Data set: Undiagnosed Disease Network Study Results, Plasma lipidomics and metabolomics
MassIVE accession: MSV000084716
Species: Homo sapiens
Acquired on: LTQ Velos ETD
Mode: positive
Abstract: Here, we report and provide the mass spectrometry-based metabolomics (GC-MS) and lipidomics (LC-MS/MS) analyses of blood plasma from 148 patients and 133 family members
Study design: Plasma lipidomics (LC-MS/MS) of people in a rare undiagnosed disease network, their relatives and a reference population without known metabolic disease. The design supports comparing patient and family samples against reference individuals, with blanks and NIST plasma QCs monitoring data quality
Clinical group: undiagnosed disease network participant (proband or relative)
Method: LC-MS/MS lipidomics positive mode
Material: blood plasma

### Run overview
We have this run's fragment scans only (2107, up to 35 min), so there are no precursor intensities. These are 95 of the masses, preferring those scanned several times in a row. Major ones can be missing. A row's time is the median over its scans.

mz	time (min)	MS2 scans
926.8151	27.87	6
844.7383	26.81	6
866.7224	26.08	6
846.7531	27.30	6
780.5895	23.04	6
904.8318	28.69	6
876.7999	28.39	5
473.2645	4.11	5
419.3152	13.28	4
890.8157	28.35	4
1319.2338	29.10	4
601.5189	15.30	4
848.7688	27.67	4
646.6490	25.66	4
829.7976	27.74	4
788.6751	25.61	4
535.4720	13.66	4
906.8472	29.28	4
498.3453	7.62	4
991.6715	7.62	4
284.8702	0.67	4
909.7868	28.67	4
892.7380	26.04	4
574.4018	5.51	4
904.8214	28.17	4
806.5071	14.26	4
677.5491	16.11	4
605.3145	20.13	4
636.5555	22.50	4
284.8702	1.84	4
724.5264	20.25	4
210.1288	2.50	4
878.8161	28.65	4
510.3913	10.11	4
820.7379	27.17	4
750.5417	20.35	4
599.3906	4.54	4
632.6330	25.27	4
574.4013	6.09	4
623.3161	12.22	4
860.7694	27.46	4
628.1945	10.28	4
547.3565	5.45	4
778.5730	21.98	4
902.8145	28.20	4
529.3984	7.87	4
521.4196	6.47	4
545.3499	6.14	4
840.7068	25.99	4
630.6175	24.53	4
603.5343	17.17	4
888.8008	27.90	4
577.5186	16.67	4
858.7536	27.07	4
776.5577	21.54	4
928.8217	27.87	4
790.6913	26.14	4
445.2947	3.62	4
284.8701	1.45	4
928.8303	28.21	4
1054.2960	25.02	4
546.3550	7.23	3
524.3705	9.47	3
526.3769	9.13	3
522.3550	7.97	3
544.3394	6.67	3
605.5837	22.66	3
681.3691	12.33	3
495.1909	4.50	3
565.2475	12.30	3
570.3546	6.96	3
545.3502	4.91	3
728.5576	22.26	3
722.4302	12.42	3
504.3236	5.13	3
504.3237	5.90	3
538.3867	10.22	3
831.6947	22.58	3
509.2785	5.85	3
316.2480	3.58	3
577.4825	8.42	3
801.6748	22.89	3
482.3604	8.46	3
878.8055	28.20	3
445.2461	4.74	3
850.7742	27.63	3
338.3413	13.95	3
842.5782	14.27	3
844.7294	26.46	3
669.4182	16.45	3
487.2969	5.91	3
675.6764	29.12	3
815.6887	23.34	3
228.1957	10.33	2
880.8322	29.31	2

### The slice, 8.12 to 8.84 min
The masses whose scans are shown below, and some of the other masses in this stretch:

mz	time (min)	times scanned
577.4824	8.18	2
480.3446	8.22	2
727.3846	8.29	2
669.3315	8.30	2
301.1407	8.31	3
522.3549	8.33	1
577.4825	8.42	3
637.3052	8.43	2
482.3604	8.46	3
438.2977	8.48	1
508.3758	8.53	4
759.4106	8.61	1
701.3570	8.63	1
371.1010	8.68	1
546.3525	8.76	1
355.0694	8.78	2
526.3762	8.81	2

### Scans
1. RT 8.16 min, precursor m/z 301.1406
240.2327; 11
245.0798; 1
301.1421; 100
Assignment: The ion is C16H22NaO4+. This ion alone may not settle the call.

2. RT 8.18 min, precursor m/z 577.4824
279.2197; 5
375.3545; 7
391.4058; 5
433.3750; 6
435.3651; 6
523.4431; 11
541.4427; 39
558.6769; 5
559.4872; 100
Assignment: The ion is C36H65O5+. A better scan would help confirm this. Some main peaks are unassigned, so the spectrum may be mixed.

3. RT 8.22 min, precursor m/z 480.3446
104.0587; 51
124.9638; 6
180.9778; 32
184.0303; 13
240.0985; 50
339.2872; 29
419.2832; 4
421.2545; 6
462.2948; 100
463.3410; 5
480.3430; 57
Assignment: Tentative composition C24H51NO6P+. A better scan would help confirm this.

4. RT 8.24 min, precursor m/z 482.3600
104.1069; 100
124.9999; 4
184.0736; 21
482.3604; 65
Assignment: Likely the lipid LPC O-16:0 (C24H52NO6P, [M+H]+).
Peak assignments:
m/z 104.1069 C5H14NO+
m/z 124.9999 C2H6O4P+
m/z 184.0736 C5H15NO4P+
m/z 482.3604 C24H53NO6P+ (precursor)

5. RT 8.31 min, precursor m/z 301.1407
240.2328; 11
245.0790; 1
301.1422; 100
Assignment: The ion is C16H22NaO4+. This ion alone may not settle the call.

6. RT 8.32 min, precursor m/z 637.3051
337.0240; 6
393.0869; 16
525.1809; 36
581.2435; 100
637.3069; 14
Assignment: Losses from the precursor: C4H8 to 581.2435. Candidate ion formulas, none certain: C29H49O15+ 0.77. Top candidate: [M+H]+ of C29H48O15. Under C29H49O15+: fragments: 581.2435 C25H41O15+, 525.1809 C21H33O15+, 393.0869 C11H21O15+. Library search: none.

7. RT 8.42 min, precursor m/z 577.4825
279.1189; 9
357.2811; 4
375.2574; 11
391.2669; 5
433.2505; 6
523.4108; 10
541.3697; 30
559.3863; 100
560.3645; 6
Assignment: The ion is C36H65O5+. A better scan would help confirm this. Some main peaks are unassigned, so the spectrum may be mixed.

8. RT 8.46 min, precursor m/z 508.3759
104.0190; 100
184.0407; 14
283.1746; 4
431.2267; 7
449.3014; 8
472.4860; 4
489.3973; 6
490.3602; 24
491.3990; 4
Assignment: Tentative composition C26H55NO6P+. Some main peaks are unassigned, so the spectrum may be mixed.

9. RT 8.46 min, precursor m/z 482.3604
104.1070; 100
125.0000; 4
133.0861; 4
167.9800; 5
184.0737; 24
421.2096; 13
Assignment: By mass alone: 104.1070 C5H14NO+. Often a marker: 104.1070 (choline); isomers are possible. Candidate ion formulas, none certain: C24H53NO6P+ 0.47. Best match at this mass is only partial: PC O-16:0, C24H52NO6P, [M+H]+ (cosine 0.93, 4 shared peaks).

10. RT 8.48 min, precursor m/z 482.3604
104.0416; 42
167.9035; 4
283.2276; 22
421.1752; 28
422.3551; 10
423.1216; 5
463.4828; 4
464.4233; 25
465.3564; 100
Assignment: The ion is C24H53NO6P+. A better scan would help confirm this.

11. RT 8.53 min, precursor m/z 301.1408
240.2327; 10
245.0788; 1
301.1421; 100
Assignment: Tentative composition C16H22NaO4+. A better scan would help confirm this.

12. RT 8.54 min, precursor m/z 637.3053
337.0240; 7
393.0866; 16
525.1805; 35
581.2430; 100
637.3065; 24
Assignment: Losses from the precursor: C4H8 to 581.2430. Candidate ion formulas, none certain: C27H50NaO15+ 0.21. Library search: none.

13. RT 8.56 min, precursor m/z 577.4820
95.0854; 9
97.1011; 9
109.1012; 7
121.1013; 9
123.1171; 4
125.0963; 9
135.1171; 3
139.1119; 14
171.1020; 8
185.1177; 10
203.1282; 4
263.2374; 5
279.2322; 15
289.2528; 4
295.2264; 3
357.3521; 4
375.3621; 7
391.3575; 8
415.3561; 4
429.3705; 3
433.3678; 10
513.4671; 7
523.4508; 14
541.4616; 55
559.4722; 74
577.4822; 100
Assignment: The ion is C36H65O5+.
Peak assignments:
m/z 95.0854 C7H11+
m/z 97.1011 C7H13+
m/z 109.1012 C8H13+
m/z 121.1013 C9H13+
m/z 123.1171 C9H15+
m/z 125.0963 C8H13O+
m/z 135.1171 C10H15+
m/z 139.1119 C9H15O+
m/z 171.1020 C9H15O3+
m/z 185.1177 C10H17O3+
m/z 203.1282 C10H19O4+
m/z 263.2374 C18H31O+
m/z 279.2322 C18H31O2+
m/z 289.2528 C20H33O+
m/z 295.2264 C18H31O3+
m/z 357.3521 C26H45+
m/z 375.3621 C26H47O+
m/z 391.3575 C26H47O2+
m/z 415.3561 C28H47O2+
m/z 433.3678 C28H49O3+
m/z 513.4671 C35H61O2+ (loss of CH2O2 + H2O)
m/z 523.4508 C36H59O2+ (loss of 3 H2O)
m/z 541.4616 C36H61O3+ (loss of 2 H2O)
m/z 559.4722 C36H63O4+ (loss of H2O)
m/z 577.4822 C36H65O5+ (precursor)

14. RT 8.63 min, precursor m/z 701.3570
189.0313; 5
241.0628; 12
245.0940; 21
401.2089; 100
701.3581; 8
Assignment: Tentative composition C35H59O10P2+.
Peak assignments:
m/z 189.0313 C7H10O4P+
m/z 241.0628 C11H14O4P+
m/z 245.0940 C11H18O4P+
m/z 401.2089 C20H34O6P+
m/z 701.3581 C35H59O10P2+ (precursor)

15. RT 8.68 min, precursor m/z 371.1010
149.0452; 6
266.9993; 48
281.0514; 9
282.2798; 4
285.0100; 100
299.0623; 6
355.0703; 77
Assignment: Reads as siloxane background ion. A better scan would help confirm this.

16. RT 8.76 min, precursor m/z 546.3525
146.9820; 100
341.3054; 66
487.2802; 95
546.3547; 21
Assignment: Likely the lipid LPC 18:0 (C26H54NO7P, [M+Na]+).
Peak assignments:
m/z 146.9820 C2H5NaO4P+
m/z 341.3054 C21H41O3+
m/z 487.2802 C23H45NaO7P+ (loss of C3H9N)
m/z 546.3547 C26H54NNaO7P+ (precursor)

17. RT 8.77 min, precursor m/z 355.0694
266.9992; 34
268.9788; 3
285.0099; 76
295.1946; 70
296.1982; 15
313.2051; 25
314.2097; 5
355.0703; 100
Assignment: Reads as siloxane background ion.

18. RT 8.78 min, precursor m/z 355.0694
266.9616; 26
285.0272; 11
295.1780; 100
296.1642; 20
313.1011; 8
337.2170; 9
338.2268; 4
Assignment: Reads as siloxane background ion. A better scan would help confirm this.

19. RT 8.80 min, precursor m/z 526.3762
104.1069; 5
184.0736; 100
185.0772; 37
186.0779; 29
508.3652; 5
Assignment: The ion is C26H55NO7P+. What was isolated is the M+2 isotope of that ion.

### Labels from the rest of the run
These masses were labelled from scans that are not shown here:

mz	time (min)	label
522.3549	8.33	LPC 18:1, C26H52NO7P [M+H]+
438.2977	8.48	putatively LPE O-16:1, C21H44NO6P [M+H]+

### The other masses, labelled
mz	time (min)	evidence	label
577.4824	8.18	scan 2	probably C36H65O5+ (the spectrum may be mixed)
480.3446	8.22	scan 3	tentatively C24H51NO6P+
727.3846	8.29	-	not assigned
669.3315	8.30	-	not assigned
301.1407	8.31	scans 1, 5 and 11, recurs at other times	probably C16H22NaO4+ (perhaps background, or a peak's tail)
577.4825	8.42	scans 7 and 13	probably C36H65O5+ (the spectrum may be mixed)
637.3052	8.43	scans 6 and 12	not assigned
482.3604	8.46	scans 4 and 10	likely LPC O-16:0, C24H52NO6P [M+H]+
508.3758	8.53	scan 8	tentatively C26H55NO6P+ (the spectrum may be mixed)
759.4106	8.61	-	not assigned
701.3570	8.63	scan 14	tentatively C35H59O10P2+
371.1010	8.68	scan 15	probably a siloxane background ion
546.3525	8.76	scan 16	likely LPC 18:0, C26H54NO7P [M+Na]+
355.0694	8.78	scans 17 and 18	probably a siloxane background ion
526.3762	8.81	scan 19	perhaps an isotope peak of C26H55NO7P+